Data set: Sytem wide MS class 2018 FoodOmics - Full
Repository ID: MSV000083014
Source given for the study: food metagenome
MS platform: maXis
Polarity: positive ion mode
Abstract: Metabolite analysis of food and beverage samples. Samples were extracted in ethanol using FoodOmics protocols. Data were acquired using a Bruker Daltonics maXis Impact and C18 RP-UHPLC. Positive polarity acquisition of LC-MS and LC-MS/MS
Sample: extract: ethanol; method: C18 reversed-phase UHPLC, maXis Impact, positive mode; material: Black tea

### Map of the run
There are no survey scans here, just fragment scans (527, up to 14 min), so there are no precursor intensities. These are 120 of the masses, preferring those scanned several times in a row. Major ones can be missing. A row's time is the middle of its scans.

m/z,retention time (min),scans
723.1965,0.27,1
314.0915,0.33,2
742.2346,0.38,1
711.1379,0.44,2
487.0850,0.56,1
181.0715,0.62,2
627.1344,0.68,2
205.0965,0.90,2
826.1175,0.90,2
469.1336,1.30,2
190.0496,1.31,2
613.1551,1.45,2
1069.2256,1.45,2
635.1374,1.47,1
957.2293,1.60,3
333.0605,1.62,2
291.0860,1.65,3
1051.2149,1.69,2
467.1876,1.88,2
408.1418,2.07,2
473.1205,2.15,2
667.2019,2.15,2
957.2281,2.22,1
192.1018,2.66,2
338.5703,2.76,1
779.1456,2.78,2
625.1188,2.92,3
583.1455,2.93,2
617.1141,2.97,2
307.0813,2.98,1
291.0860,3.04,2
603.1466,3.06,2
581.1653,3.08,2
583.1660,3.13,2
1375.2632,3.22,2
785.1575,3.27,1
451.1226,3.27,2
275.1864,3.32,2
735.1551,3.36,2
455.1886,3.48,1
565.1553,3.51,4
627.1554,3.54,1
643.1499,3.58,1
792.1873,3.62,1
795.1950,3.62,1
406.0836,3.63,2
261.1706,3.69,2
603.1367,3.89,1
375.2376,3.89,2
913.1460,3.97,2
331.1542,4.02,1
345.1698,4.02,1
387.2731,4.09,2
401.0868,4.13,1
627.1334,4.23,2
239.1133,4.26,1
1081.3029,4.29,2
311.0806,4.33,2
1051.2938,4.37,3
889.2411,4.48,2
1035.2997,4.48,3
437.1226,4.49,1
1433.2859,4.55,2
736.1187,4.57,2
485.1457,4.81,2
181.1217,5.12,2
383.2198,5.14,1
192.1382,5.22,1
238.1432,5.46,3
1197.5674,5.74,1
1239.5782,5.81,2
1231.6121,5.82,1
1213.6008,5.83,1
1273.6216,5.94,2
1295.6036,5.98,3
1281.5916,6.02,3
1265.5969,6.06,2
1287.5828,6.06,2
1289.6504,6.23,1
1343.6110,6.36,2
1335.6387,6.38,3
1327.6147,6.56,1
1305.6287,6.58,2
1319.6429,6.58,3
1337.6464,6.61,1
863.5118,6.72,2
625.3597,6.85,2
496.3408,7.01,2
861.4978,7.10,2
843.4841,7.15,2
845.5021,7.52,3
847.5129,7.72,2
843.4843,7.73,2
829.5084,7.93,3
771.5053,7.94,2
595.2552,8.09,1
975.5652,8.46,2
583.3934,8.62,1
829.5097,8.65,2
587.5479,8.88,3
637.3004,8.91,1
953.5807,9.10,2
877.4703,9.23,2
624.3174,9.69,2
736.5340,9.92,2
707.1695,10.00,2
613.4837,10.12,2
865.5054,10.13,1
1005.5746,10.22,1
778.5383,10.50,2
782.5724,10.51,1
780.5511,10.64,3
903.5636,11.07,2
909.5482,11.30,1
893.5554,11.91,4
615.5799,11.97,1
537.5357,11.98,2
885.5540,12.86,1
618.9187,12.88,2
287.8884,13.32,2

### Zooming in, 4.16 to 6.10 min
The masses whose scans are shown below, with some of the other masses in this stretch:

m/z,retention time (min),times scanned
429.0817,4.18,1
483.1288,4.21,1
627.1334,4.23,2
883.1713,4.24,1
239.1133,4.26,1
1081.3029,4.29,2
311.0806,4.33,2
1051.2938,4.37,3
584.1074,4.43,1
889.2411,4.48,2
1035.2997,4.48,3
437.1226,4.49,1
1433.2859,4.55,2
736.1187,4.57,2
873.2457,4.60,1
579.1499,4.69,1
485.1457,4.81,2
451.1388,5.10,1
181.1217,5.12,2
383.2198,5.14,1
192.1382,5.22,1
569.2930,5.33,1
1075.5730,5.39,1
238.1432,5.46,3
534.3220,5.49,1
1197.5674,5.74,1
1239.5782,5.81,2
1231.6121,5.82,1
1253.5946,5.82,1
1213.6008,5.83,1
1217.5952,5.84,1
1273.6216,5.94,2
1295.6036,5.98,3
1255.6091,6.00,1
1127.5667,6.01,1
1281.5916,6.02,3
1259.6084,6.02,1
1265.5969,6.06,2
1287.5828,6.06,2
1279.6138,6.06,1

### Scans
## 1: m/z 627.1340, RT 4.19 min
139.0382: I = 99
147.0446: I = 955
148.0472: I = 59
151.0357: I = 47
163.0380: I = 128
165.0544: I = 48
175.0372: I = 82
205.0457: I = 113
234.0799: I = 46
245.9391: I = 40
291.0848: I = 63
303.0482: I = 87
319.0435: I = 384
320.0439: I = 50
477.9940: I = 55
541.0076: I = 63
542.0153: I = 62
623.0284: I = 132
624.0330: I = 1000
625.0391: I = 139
Likely formula C30H26O15 ([M+H]+, ion C30H27O15+). (p = 0.95).
Assigned peaks:
m/z 139.0382 C7H7O3+
m/z 147.0446 C9H7O2+
m/z 163.0380 C9H7O3+
m/z 165.0544 C9H9O3+
m/z 291.0848 C15H15O6+
m/z 303.0482 C15H11O7+
m/z 319.0435 C15H11O8+
Structure candidates for C30H26O15 [M+H]+, most likely first:
O=C(C=Cc1ccc(O)cc1)OCC1OC(Oc2cc3oc(-c4ccc(O)c(O)c4)c(O)c(=O)c3c(O)c2O)C(O)C(O)C1O: 6%
O=C(C=Cc1ccc(O)cc1)OCC1OC(Oc2cc(-c3oc4cc(O)cc(O)c4c(=O)c3O)cc(O)c2O)C(O)C(O)C1O: 4%
none of these: 90%

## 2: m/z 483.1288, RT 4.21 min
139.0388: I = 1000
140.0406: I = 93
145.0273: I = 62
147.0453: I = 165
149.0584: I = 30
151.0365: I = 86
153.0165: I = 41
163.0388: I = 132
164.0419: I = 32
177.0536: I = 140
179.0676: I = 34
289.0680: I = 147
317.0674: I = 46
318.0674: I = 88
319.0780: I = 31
Tentatively Epigallocatechin-3-O-ferulate, COc1cc(C=CC(=O)OC2Cc3c(O)cc(O)cc3OC2c2cc(O)c(O)c(O)c2)ccc1O or a related isomer (C25H22O10, [M+H]+). (p = 0.52). Class: Flavonoids.
Assigned peaks:
m/z 139.0388 C7H7O3+
m/z 145.0273 C9H5O2+
m/z 163.0388 C9H7O3+
m/z 177.0536 C10H9O3+
Structure candidates for C25H22O10 [M+H]+, most likely first:
Epigallocatechin-3-O-ferulate, COc1cc(C=CC(=O)OC2Cc3c(O)cc(O)cc3OC2c2cc(O)c(O)c(O)c2)ccc1O: 36%
none of these: 64%

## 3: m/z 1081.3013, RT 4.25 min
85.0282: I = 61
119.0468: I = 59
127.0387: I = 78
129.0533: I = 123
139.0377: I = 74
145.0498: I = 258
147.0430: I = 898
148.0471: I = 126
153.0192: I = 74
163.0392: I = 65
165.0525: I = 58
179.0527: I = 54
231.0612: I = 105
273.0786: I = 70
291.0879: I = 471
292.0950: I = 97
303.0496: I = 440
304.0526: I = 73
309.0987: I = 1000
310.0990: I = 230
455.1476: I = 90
The ion is C48H57O28+. (p = 0.98). Class: Flavonoids.
Assigned peaks:
m/z 85.0282 C4H5O2+
m/z 127.0387 C6H7O3+
m/z 129.0533 C6H9O3+
m/z 139.0377 C7H7O3+
m/z 145.0498 C6H9O4+
m/z 147.0430 C9H7O2+
m/z 163.0392 C9H7O3+
m/z 303.0496 C15H11O7+
m/z 310.0990 C22H14O2+•
m/z 455.1476 C28H23O6+

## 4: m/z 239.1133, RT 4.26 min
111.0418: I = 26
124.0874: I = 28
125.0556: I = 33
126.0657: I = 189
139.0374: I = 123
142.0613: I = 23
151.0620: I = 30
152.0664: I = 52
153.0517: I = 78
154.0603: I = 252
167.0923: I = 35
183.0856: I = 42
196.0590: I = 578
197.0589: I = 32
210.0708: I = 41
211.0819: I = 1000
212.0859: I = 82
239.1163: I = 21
[M+H]+ of C10H14N4O3; best candidate, uncertain: 8-Ethoxycaffeine, CCOc1nc2c(c(=O)n(C)c(=O)n2C)n1C. (p = 0.69). Class: Imidazopyrimidines.
Assigned peaks:
m/z 126.0657 C5H8N3O+
m/z 139.0374 C5H5N3O2+•
m/z 154.0603 C6H8N3O2+ loss of C4H7NO
m/z 196.0590 C7H8N4O3+•
m/z 211.0819 C8H11N4O3+ loss of C2H4
Structure candidates for C10H14N4O3 [M+H]+, most likely first:
8-Ethoxycaffeine, CCOc1nc2c(c(=O)n(C)c(=O)n2C)n1C: 69%
none of these: 31%

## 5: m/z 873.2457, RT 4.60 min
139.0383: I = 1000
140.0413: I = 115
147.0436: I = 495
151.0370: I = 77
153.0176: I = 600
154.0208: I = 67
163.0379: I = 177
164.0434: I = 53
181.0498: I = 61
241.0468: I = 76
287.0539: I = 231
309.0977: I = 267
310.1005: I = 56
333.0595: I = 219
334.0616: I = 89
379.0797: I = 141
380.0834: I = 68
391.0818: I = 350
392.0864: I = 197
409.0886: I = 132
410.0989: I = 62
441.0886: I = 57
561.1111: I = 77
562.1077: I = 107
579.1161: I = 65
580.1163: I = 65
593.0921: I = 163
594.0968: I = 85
Tentatively CC1OC(Oc2cc(O)c3c(=O)c(OC4OCC(O)C(O)C4OC4OC(COC(=O)C=Cc5ccc(O)cc5)C(O)C(O)C4O)c(-c4ccc(O)cc4)oc3c2)C(O)C(O)C1O or a related isomer (C41H44O21, [M+H]+). (p = 0.51).
Assigned peaks:
m/z 139.0383 C7H7O3+
m/z 147.0436 C9H7O2+
m/z 153.0176 C7H5O4+
m/z 163.0379 C9H7O3+
m/z 181.0498 C9H9O4+
m/z 287.0539 C15H11O6+
m/z 309.0977 C15H17O7+
m/z 333.0595 C16H13O8+
m/z 379.0797 C21H15O7+
m/z 391.0818 C22H15O7+
m/z 392.0864 C22H16O7+•
m/z 409.0886 C22H17O8+
m/z 562.1077 C29H22O12+•
m/z 579.1161 C22H27O18+
m/z 593.0921 C29H21O14+

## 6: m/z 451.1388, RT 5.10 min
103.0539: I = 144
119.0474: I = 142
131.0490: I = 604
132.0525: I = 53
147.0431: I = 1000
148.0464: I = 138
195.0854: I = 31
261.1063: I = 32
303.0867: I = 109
Likely formula C25H22O8 ([M+H]+, ion C25H23O8+). (p = 0.74).
Assigned peaks:
m/z 103.0539 C8H7+
m/z 131.0490 C9H7O+
m/z 147.0431 C9H7O2+
m/z 303.0867 C16H15O6+

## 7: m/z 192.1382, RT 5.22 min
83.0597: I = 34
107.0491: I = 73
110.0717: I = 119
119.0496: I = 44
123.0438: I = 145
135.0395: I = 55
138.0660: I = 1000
Best ion formula, uncertain: C12H18NO+. Much of the strong signal is not assigned to this ion.

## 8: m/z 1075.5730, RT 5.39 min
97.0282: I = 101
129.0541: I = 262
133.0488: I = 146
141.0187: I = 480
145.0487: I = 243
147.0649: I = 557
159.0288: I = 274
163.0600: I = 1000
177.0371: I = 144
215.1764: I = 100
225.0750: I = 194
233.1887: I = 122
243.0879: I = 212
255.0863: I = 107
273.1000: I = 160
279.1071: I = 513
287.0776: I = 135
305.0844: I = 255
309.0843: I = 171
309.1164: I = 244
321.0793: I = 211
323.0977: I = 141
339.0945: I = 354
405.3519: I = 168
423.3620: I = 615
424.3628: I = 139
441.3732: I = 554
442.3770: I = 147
Best ion formula, uncertain: C53H87O22+. This ion alone may not settle the call. (p = 0.69).
Assigned peaks:
m/z 97.0282 C5H5O2+
m/z 129.0541 C6H9O3+
m/z 133.0488 C5H9O4+
m/z 141.0187 C6H5O4+
m/z 145.0487 C6H9O4+
m/z 147.0649 C6H11O4+
m/z 159.0288 C6H7O5+
m/z 163.0600 C6H11O5+
m/z 225.0750 C11H13O5+
m/z 233.1887 C16H25O+
m/z 255.0863 C12H15O6+
m/z 279.1071 C11H19O8+
m/z 305.0844 C12H17O9+
m/z 309.1164 C12H21O9+
m/z 321.0793 C12H17O10+
m/z 323.0977 C12H19O10+
m/z 405.3519 C30H45+
m/z 423.3620 C30H47O+
m/z 441.3732 C30H49O2+

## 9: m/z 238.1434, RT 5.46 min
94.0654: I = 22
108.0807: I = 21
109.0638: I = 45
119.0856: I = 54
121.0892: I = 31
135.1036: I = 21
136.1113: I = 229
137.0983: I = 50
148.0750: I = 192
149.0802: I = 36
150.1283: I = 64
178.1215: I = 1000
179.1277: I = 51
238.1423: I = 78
Likely formula C13H19NO3 ([M+H]+, ion C13H20NO3+). (p = 0.86).
Assigned peaks:
m/z 109.0638 C7H9O+
m/z 119.0856 C9H11+
m/z 136.1113 C9H14N+
m/z 148.0750 C9H10NO+ loss of C4H10O2
m/z 150.1283 C10H16N+ loss of C3H4O3
m/z 178.1215 C11H16NO+ loss of C2H4O2
m/z 238.1423 precursor

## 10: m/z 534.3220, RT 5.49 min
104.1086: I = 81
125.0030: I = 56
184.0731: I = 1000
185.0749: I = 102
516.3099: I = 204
Tentatively the lipid LPC 18:3;O (C26H48NO8P, [M+H]+). (p = 0.50).
Assigned peaks:
m/z 184.0731 C5H15NO4P+
m/z 516.3099 C26H47NO7P+ loss of H2O

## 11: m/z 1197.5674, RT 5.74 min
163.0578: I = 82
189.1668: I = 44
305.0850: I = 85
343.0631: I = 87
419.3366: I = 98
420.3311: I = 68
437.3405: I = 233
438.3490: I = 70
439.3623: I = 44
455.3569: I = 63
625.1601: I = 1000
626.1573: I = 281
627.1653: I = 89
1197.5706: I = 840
The ion is C57H90NaO25+. Much of the strong signal is not assigned to this ion.

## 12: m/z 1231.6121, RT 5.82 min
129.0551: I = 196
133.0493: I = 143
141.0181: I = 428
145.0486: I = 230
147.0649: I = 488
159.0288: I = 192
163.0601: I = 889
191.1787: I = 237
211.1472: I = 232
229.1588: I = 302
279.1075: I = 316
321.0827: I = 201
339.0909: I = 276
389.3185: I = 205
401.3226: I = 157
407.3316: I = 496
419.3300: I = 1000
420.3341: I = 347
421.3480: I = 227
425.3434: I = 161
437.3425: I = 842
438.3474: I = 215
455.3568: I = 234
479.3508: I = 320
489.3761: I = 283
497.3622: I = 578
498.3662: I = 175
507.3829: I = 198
Tentatively Floratheasaponin G, CC=C(C)C(=O)OC1C(OC(C)=O)C2(CO)C(O)CC3(C)C(=CCC4C5(C)CCC(OC6OC(C(=O)O)C(O)C(OC7OCC(O)C(O)C7OC7OC(C)C(O)C(O)C7O)C6OC6OC(CO)C(O)C(O)C6O)C(C)(C)C5CCC43C)C2CC1(C)C or a related isomer (C60H94O26, [M+H]+). (p = 0.51).
Assigned peaks:
m/z 129.0551 C6H9O3+
m/z 133.0493 C5H9O4+
m/z 141.0181 C6H5O4+
m/z 145.0486 C6H9O4+
m/z 147.0649 C6H11O4+
m/z 159.0288 C6H7O5+
m/z 163.0601 C6H11O5+
m/z 191.1787 C14H23+
m/z 211.1472 C16H19+
m/z 229.1588 C16H21O+
m/z 279.1075 C11H19O8+
m/z 339.0909 C12H19O11+
m/z 389.3185 C29H41+
m/z 407.3316 C29H43O+
m/z 419.3300 C30H43O+
m/z 437.3425 C30H45O2+
m/z 479.3508 C32H47O3+
m/z 489.3761 C27H53O7+
m/z 497.3622 C32H49O4+
m/z 507.3829 C34H51O3+
Structure candidates for C60H94O26 [M+H]+, most likely first:
Floratheasaponin G, CC=C(C)C(=O)OC1C(OC(C)=O)C2(CO)C(O)CC3(C)C(=CCC4C5(C)CCC(OC6OC(C(=O)O)C(O)C(OC7OCC(O)C(O)C7OC7OC(C)C(O)C(O)C7O)C6OC6OC(CO)C(O)C(O)C6O)C(C)(C)C5CCC43C)C2CC1(C)C: 17%
none of these: 83%

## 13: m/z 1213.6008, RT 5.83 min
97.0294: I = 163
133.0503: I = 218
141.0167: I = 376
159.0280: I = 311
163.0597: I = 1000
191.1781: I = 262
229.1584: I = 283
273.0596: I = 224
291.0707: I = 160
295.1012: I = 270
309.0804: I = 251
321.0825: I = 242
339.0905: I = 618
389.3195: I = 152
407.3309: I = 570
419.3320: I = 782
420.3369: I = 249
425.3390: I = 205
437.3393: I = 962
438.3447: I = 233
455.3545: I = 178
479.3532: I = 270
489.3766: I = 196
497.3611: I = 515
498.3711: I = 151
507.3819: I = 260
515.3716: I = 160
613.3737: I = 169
Appears at about the same time as scan 12, and the two masses fit one molecule, C60H94O26, as [M+H]+ there and [M+H-H2O]+ here. Tentatively Floratheasaponin G, CC=C(C)C(=O)OC1C(OC(C)=O)C2(CO)C(O)CC3(C)C(=CCC4C5(C)CCC(OC6OC(C(=O)O)C(O)C(OC7OCC(O)C(O)C7OC7OC(C)C(O)C(O)C7O)C6OC6OC(CO)C(O)C(O)C6O)C(C)(C)C5CCC43C)C2CC1(C)C or a related isomer (C60H94O26, [M+H-H2O]+). (p = 0.50). Class: Prenol lipids.
Assigned peaks:
m/z 159.0280 C6H7O5+
m/z 163.0597 C6H11O5+
m/z 191.1781 C14H23+
m/z 229.1584 C16H21O+
m/z 273.0596 C11H13O8+
m/z 291.0707 C11H15O9+
m/z 295.1012 C11H19O9+
m/z 309.0804 C11H17O10+
m/z 321.0825 C12H17O10+
m/z 339.0905 C12H19O11+
m/z 389.3195 C29H41+
m/z 407.3309 C29H43O+
m/z 419.3320 C30H43O+
m/z 425.3390 C29H45O2+
m/z 437.3393 C30H45O2+
m/z 479.3532 C32H47O3+
m/z 489.3766 C27H53O7+
m/z 497.3611 C32H49O4+
m/z 498.3711 C32H50O4+•
m/z 507.3819 C34H51O3+
m/z 515.3716 C32H51O5+
Structure candidates for C60H94O26 [M+H-H2O]+, most likely first:
Floratheasaponin G, CC=C(C)C(=O)OC1C(OC(C)=O)C2(CO)C(O)CC3(C)C(=CCC4C5(C)CCC(OC6OC(C(=O)O)C(O)C(OC7OCC(O)C(O)C7OC7OC(C)C(O)C(O)C7O)C6OC6OC(CO)C(O)C(O)C6O)C(C)(C)C5CCC43C)C2CC1(C)C: 10%
none of these: 90%

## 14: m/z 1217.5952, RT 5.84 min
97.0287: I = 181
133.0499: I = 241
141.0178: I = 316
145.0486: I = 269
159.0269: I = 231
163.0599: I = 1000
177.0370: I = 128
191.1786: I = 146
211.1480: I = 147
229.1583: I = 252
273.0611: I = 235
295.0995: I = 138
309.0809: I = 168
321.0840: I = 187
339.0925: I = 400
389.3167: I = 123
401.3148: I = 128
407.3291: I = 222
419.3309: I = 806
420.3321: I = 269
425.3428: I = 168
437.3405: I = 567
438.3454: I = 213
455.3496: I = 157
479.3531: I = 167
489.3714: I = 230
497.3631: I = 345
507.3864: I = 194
Tentatively Chakasaponins I, CC=C(C)C(=O)OC1C(OC(C)=O)C2(CO)C(O)CC3(C)C(=CCC4C5(C)CCC(OC6OC(C(=O)O)C(O)C(OC7OCC(O)C(O)C7OC7OCC(O)C(O)C7O)C6OC6OC(CO)C(O)C(O)C6O)C(C)(C)C5CCC43C)C2CC1(C)C or a related isomer (C59H92O26, [M+H]+). (p = 0.52).
Assigned peaks:
m/z 97.0287 C5H5O2+
m/z 133.0499 C5H9O4+
m/z 141.0178 C6H5O4+
m/z 145.0486 C6H9O4+
m/z 163.0599 C6H11O5+
m/z 191.1786 C14H23+
m/z 211.1480 C16H19+
m/z 229.1583 C16H21O+
m/z 273.0611 C11H13O8+
m/z 309.0809 C11H17O10+
m/z 339.0925 C12H19O11+
m/z 407.3291 C29H43O+
m/z 419.3309 C30H43O+
m/z 425.3428 C29H45O2+
m/z 437.3405 C30H45O2+
m/z 455.3496 C30H47O3+
m/z 479.3531 C32H47O3+
m/z 489.3714 C34H49O2+
m/z 497.3631 C32H49O4+
m/z 507.3864 C27H55O8+
Structure candidates for C59H92O26 [M+H]+, most likely first:
Chakasaponins I, CC=C(C)C(=O)OC1C(OC(C)=O)C2(CO)C(O)CC3(C)C(=CCC4C5(C)CCC(OC6OC(C(=O)O)C(O)C(OC7OCC(O)C(O)C7OC7OCC(O)C(O)C7O)C6OC6OC(CO)C(O)C(O)C6O)C(C)(C)C5CCC43C)C2CC1(C)C: 13%
CC=C(C)C(=O)OC1C(OC(C)=O)C(C)(C)CC2C3=CCC4C5(C)CCC(OC6OC(C(=O)O)C(O)C(OC7OCC(O)C(O)C7OC7OCC(O)C(O)C7O)C6OC6OC(CO)C(O)C(O)C6O)C(C)(C)C5CCC4(C)C3(C)CC(O)C21CO: 7%
CC=C(C)C(=O)OC1C(O)C2(COC(C)=O)C(O)CC3(C)C(=CCC4C5(C)CCC(OC6OC(C(=O)O)C(O)C(OC7OCC(O)C(O)C7OC7OCC(O)C(O)C7O)C6OC6OC(CO)C(O)C(O)C6O)C(C)(C)C5CCC43C)C2CC1(C)C: 5%
none of these: 75%

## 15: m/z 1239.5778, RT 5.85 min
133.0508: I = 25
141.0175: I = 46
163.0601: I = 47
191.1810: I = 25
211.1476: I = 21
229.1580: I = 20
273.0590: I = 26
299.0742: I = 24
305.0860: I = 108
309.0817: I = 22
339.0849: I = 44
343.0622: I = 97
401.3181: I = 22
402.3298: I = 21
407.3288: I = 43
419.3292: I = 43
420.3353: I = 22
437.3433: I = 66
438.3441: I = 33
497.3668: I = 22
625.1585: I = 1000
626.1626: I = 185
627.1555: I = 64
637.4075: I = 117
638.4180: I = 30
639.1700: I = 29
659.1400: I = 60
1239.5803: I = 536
Comes out with scan 14, and the two masses fit one molecule, C59H92O26, as [M+H]+ there and [M+Na]+ here. That would make the ion C59H92NaO26+.

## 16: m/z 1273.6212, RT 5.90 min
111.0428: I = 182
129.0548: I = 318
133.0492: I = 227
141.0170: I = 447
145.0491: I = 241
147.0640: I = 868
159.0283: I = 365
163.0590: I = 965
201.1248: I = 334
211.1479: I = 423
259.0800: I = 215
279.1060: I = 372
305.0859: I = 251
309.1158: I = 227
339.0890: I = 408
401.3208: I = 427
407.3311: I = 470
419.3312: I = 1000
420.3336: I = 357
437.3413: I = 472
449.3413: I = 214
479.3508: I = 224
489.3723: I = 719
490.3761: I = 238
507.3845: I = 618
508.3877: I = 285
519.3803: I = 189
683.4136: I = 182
Tentatively Floratheasaponin H, CC=C(C)C(=O)OC1C(OC(C)=O)C2(CO)C(OC(C)=O)CC3(C)C(=CCC4C5(C)CCC(OC6OC(C(=O)O)C(O)C(OC7OCC(O)C(O)C7OC7OC(C)C(O)C(O)C7O)C6OC6OC(CO)C(O)C(O)C6O)C(C)(C)C5CCC43C)C2CC1(C)C or a related isomer (C62H96O27, [M+H]+). (p = 0.52). Class: Prenol lipids.
Assigned peaks:
m/z 111.0428 C6H7O2+
m/z 129.0548 C6H9O3+
m/z 133.0492 C5H9O4+
m/z 141.0170 C6H5O4+
m/z 145.0491 C6H9O4+
m/z 147.0640 C6H11O4+
m/z 159.0283 C6H7O5+
m/z 163.0590 C6H11O5+
m/z 211.1479 C16H19+
m/z 259.0800 C11H15O7+
m/z 279.1060 C11H19O8+
m/z 305.0859 C12H17O9+
m/z 309.1158 C12H21O9+
m/z 401.3208 C30H41+
m/z 407.3311 C29H43O+
m/z 419.3312 C30H43O+
m/z 437.3413 C30H45O2+
m/z 449.3413 C31H45O2+
m/z 479.3508 C32H47O3+
m/z 489.3723 C34H49O2+
m/z 507.3845 C34H51O3+
m/z 519.3803 C35H51O3+

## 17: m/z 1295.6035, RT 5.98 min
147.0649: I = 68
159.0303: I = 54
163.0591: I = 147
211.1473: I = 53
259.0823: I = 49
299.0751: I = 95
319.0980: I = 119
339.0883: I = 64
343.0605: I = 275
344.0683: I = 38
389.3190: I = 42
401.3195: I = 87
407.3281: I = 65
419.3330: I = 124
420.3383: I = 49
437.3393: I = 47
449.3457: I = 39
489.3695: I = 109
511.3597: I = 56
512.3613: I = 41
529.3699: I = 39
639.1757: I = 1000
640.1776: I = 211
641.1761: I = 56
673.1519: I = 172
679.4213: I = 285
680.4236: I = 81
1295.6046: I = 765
Comes out with scan 16, and the two masses fit one molecule, C62H96O27, as [M+H]+ there and [M+Na]+ here. So this ion is probably C62H96NaO27+.

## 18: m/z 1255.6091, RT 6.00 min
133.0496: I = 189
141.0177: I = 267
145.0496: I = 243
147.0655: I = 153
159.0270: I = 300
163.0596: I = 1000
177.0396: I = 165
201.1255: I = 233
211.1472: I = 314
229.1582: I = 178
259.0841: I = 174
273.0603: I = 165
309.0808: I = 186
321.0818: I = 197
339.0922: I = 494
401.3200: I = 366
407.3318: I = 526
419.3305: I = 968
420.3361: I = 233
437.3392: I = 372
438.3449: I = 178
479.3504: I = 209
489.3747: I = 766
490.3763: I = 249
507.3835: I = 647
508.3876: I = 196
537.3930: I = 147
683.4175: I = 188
Appears at about the same time as scan 16, and the two masses fit one molecule, C62H96O27, as [M+H]+ there and [M+H-H2O]+ here. Without that clue: Tentatively Chakasaponin II, CC=C(C)C(=O)OC1C(OC(=O)C(C)=CC)C2(CO)C(CC1(C)C)C1=CCC3C4(C)CCC(OC5OC(C(=O)O)C(O)C(OC6OCC(O)C(O)C6OC6OCC(O)C(O)C6O)C5OC5OC(CO)C(O)C(O)C5O)C(C)(C)C4CCC3(C)C1(C)C(O)C2O or a related isomer (C62H96O27, [M+H-H2O]+). (p = 0.50). Class: Prenol lipids.
Assigned peaks:
m/z 133.0496 C5H9O4+
m/z 141.0177 C6H5O4+
m/z 145.0496 C6H9O4+
m/z 147.0655 C6H11O4+
m/z 163.0596 C6H11O5+
m/z 177.0396 C6H9O6+
m/z 211.1472 C16H19+
m/z 229.1582 C16H21O+
m/z 273.0603 C11H13O8+
m/z 309.0808 C11H17O10+
m/z 321.0818 C12H17O10+
m/z 339.0922 C12H19O11+
m/z 401.3200 C30H41+
m/z 407.3318 C29H43O+
m/z 419.3305 C30H43O+
m/z 437.3392 C30H45O2+
m/z 479.3504 C32H47O3+
m/z 489.3747 C27H53O7+
m/z 507.3835 C34H51O3+
Structure candidates for C62H96O27 [M+H-H2O]+, most likely first:
Chakasaponin II, CC=C(C)C(=O)OC1C(OC(=O)C(C)=CC)C2(CO)C(CC1(C)C)C1=CCC3C4(C)CCC(OC5OC(C(=O)O)C(O)C(OC6OCC(O)C(O)C6OC6OCC(O)C(O)C6O)C5OC5OC(CO)C(O)C(O)C5O)C(C)(C)C4CCC3(C)C1(C)C(O)C2O: 21%
none of these: 79%

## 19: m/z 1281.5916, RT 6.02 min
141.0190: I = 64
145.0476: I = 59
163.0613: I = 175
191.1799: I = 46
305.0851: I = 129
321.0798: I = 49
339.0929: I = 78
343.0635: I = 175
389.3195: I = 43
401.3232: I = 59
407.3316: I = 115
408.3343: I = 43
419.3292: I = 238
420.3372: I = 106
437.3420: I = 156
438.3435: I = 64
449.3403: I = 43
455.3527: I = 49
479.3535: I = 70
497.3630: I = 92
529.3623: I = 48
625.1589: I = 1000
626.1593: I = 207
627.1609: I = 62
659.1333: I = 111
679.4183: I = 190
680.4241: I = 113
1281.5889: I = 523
Best ion formula, uncertain: C61H94NaO27+. Much of the strong signal is not assigned to this ion.

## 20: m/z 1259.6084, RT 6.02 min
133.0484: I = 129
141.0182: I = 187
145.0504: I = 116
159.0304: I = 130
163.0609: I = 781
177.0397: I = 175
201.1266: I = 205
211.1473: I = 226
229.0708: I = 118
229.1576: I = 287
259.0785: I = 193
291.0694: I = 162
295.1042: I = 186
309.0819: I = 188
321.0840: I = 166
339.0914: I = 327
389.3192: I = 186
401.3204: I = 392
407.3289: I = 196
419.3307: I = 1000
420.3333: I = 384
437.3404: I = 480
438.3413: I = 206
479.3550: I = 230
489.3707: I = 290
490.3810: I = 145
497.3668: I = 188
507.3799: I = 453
Best ion formula, uncertain: C61H95O27+. This ion alone may not settle the call. (p = 0.79).
Assigned peaks:
m/z 133.0484 C5H9O4+
m/z 141.0182 C6H5O4+
m/z 177.0397 C6H9O6+
m/z 201.1266 C14H17O+
m/z 211.1473 C16H19+
m/z 229.0708 C10H13O6+
m/z 229.1576 C16H21O+
m/z 291.0694 C11H15O9+
m/z 309.0819 C11H17O10+
m/z 339.0914 C12H19O11+
m/z 389.3192 C29H41+
m/z 401.3204 C30H41+
m/z 407.3289 C29H43O+
m/z 419.3307 C30H43O+
m/z 437.3404 C30H45O2+
m/z 479.3550 C25H51O8+
m/z 489.3707 C34H49O2+
m/z 490.3810 C34H50O2+•
m/z 497.3668 C25H53O9+
m/z 507.3799 C34H51O3+

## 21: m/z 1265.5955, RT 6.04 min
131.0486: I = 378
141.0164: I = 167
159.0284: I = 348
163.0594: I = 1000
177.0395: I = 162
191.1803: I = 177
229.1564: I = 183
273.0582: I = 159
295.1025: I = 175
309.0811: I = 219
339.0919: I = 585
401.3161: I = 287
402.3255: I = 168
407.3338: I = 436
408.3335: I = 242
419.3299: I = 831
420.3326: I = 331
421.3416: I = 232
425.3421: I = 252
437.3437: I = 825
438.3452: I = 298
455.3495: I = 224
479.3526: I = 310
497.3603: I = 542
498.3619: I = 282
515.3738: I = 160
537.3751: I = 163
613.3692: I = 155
Tentatively CC(=O)OC1C(OC(=O)C=Cc2ccccc2)C(C)(C)CC2C3=CCC4C5(C)CCC(OC6OC(C(=O)O)C(O)C(OC7OCC(O)C(O)C7OC7OCC(O)C(O)C7O)C6OC6OC(CO)C(O)C(O)C6O)C(C)(C)C5CCC4(C)C3(C)CC(O)C21CO or a related isomer (C63H92O26, [M+H]+). (p = 0.52). Class: Prenol lipids.
Assigned peaks:
m/z 131.0486 C9H7O+
m/z 159.0284 C6H7O5+
m/z 163.0594 C6H11O5+
m/z 177.0395 C6H9O6+
m/z 273.0582 C11H13O8+
m/z 295.1025 C11H19O9+
m/z 309.0811 C11H17O10+
m/z 339.0919 C12H19O11+
m/z 402.3255 C30H42+•
m/z 407.3338 C22H47O6+
m/z 419.3299 C30H43O+
m/z 425.3421 C29H45O2+
m/z 437.3437 C23H49O7+
m/z 455.3495 C30H47O3+
m/z 479.3526 C32H47O3+
m/z 497.3603 C32H49O4+
m/z 515.3738 C32H51O5+

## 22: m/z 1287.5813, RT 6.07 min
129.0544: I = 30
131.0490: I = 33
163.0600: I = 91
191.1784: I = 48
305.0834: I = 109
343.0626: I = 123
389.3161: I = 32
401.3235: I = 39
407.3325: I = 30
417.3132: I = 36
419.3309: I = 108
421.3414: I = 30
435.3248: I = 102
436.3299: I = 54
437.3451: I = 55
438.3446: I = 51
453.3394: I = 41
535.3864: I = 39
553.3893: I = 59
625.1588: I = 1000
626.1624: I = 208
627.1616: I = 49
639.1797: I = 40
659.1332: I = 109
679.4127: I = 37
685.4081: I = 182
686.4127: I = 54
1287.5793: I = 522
Appears at about the same time as scan 21, and the two masses fit one molecule, C63H92O26, as [M+H]+ there and [M+Na]+ here. The ion is then C63H92NaO26+.

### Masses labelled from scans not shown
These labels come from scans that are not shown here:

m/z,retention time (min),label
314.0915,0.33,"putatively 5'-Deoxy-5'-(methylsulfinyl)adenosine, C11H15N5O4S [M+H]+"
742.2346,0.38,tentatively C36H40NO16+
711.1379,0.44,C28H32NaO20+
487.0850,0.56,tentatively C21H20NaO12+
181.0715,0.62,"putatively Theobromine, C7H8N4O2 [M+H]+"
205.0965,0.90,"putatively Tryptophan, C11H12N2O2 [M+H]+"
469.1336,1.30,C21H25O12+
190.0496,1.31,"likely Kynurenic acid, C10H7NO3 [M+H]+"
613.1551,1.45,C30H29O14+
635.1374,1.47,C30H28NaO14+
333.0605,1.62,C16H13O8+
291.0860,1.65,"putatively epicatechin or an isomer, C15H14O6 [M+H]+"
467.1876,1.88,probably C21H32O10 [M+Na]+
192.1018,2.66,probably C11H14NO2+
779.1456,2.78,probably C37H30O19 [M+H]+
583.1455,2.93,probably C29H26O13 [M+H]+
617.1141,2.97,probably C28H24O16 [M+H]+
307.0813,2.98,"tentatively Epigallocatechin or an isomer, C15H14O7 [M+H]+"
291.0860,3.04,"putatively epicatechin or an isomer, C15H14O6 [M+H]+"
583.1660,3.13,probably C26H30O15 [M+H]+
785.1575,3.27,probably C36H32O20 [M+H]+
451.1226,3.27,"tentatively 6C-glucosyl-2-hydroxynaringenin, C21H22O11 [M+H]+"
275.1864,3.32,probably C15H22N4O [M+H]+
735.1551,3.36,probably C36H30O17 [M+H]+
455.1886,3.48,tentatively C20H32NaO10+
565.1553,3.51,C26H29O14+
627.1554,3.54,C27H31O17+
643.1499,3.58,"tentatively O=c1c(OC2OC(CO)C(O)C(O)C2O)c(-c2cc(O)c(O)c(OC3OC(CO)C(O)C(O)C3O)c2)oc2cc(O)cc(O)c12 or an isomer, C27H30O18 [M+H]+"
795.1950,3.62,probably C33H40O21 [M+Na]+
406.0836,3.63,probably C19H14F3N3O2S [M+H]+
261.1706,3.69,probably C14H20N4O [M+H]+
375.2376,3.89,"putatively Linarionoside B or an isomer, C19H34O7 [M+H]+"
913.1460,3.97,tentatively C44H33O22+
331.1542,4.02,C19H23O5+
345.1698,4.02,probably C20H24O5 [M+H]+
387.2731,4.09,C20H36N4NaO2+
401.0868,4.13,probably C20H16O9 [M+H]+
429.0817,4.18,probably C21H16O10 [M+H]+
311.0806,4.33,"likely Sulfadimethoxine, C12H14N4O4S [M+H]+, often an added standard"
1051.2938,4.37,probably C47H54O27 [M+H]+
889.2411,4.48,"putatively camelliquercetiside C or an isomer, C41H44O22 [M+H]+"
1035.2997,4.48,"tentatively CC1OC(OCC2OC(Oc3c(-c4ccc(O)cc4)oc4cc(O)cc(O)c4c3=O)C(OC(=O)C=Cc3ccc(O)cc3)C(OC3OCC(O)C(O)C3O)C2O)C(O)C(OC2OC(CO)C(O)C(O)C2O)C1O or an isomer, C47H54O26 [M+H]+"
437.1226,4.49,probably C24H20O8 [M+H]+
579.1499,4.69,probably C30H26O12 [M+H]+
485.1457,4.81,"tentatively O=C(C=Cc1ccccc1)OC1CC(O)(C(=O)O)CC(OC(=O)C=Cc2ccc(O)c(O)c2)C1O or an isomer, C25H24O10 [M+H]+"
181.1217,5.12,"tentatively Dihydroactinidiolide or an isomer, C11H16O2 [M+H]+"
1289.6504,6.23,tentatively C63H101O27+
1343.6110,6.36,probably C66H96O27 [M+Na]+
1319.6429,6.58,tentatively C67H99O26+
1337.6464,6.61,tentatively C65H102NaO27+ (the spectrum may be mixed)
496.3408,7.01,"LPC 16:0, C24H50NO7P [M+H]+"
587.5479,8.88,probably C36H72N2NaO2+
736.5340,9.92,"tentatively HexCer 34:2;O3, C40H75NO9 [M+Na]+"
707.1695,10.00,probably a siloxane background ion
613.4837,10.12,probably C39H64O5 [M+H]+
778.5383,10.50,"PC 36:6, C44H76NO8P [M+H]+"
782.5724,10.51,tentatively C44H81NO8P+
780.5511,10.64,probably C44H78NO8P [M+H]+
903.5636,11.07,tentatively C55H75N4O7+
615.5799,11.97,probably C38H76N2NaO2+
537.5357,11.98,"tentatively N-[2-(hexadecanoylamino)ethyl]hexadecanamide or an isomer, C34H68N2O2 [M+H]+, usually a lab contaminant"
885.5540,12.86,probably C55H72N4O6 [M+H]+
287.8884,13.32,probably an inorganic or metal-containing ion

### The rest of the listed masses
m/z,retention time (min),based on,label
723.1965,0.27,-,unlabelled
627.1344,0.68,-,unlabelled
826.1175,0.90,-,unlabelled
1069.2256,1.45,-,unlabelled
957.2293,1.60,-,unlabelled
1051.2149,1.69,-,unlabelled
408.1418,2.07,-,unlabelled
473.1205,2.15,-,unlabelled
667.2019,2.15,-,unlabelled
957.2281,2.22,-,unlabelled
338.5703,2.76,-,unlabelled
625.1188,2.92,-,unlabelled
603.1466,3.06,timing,probably [2M+Na]+ of the molecule that gives 291.0860 (putatively epicatechin or an isomer)
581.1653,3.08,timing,probably [2M+H]+ of the molecule that gives 291.0860 (putatively epicatechin or an isomer)
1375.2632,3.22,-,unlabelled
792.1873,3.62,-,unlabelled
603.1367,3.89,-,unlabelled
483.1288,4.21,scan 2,"tentatively Epigallocatechin-3-O-ferulate or an isomer, C25H22O10 [M+H]+"
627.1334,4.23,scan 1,probably C30H26O15 [M+H]+
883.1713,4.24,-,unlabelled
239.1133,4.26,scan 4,"tentatively 8-Ethoxycaffeine, C10H14N4O3 [M+H]+"
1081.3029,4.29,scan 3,C48H57O28+
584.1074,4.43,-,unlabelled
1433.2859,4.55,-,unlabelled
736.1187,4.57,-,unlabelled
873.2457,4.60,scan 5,"tentatively CC1OC(Oc2cc(O)c3c(=O)c(OC4OCC(O)C(O)C4OC4OC(COC(=O)C=Cc5ccc(O)cc5)C(O)C(O)C4O)c(-c4ccc(O)cc4)oc3c2)C(O)C(O)C1O or an isomer, C41H44O21 [M+H]+"
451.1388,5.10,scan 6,probably C25H22O8 [M+H]+
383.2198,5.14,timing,probably [2M+Na]+ of the molecule that gives 181.1217 (tentatively Dihydroactinidiolide or an isomer)
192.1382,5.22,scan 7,tentatively C12H18NO+ (the spectrum may be mixed)
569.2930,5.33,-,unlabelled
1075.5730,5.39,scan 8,tentatively C53H87O22+
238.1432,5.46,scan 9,probably C13H19NO3 [M+H]+
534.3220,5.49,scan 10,"tentatively LPC 18:3;O, C26H48NO8P [M+H]+"
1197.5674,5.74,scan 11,probably C57H90NaO25+ (the spectrum may be mixed)
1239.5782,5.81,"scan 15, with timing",probably [M+Na]+ of the molecule that gives 1217.5952 (tentatively Chakasaponins I or an isomer)
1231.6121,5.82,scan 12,"tentatively Floratheasaponin G or an isomer, C60H94O26 [M+H]+"
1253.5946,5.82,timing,probably [M+Na]+ of the molecule that gives 1231.6121 (tentatively Floratheasaponin G or an isomer)
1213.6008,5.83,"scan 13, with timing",probably [M+H-H2O]+ of the molecule that gives 1231.6121 (tentatively Floratheasaponin G or an isomer)
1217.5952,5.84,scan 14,"tentatively Chakasaponins I or an isomer, C59H92O26 [M+H]+"
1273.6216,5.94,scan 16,"tentatively Floratheasaponin H or an isomer, C62H96O27 [M+H]+"
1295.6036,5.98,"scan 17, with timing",probably [M+Na]+ of the molecule that gives 1273.6216 (tentatively Floratheasaponin H or an isomer)
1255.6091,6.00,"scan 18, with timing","tentatively Chakasaponin II or an isomer, C62H96O27 [M+H-H2O]+, though it may just be [M+H-H2O]+ of the molecule that gives 1273.6216 (tentatively Floratheasaponin H or an isomer)"
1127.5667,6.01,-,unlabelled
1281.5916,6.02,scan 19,tentatively C61H94NaO27+ (the spectrum may be mixed)
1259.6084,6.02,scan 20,tentatively C61H95O27+
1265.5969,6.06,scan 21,"tentatively CC(=O)OC1C(OC(=O)C=Cc2ccccc2)C(C)(C)CC2C3=CCC4C5(C)CCC(OC6OC(C(=O)O)C(O)C(OC7OCC(O)C(O)C7OC7OCC(O)C(O)C7O)C6OC6OC(CO)C(O)C(O)C6O)C(C)(C)C5CCC4(C)C3(C)CC(O)C21CO or an isomer, C63H92O26 [M+H]+"
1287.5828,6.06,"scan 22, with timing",probably [M+Na]+ of the molecule that gives 1265.5969 (C63H92O26)
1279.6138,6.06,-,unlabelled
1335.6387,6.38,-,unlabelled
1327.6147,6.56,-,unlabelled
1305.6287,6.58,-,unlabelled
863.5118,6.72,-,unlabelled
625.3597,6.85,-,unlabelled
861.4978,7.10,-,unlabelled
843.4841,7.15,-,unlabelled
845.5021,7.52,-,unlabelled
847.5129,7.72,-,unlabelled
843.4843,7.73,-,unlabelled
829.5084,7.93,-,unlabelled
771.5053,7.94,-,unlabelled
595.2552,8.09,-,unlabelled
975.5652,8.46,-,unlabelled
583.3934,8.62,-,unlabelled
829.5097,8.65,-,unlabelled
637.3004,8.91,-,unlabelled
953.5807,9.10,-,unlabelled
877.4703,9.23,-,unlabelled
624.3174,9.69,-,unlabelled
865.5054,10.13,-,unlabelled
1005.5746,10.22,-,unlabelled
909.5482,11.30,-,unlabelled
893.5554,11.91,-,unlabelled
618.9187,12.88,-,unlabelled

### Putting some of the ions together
- At 3.04 min, 3 masses probably come from one molecule, putatively epicatechin or an isomer (C15H14O6): 291.0860 [M+H]+, 581.1653 [2M+H]+ and 603.1466 [2M+Na]+.
- At 5.12 min, 2 masses probably come from one molecule, tentatively Dihydroactinidiolide or an isomer (C11H16O2): 181.1217 [M+H]+ and 383.2198 [2M+Na]+.
- At 5.82 min, 3 masses probably come from one molecule, tentatively Floratheasaponin G or an isomer (C60H94O26): 1231.6121 [M+H]+, 1253.5946 [M+Na]+ and 1213.6008 [M+H-H2O]+.
- At 5.84 min, 2 masses probably come from one molecule, tentatively Chakasaponins I or an isomer (C59H92O26): 1217.5952 [M+H]+ and 1239.5782 [M+Na]+.
- At 5.94 min, 2 masses probably come from one molecule, tentatively Floratheasaponin H or an isomer (C62H96O27): 1273.6216 [M+H]+ and 1295.6036 [M+Na]+.
- At 6.06 min, 2 masses probably come from one molecule, tentatively CC(=O)OC1C(OC(=O)C=Cc2ccccc2)C(C)(C)CC2C3=CCC4C5(C)CCC(OC6OC(C(=O)O)C(O)C(OC7OCC(O)C(O)C7OC7OCC(O)C(O)C7O)C6OC6OC(CO)C(O)C(O)C6O)C(C)(C)C5CCC4(C)C3(C)CC(O)C21CO or an isomer (C63H92O26): 1265.5969 [M+H]+ and 1287.5828 [M+Na]+.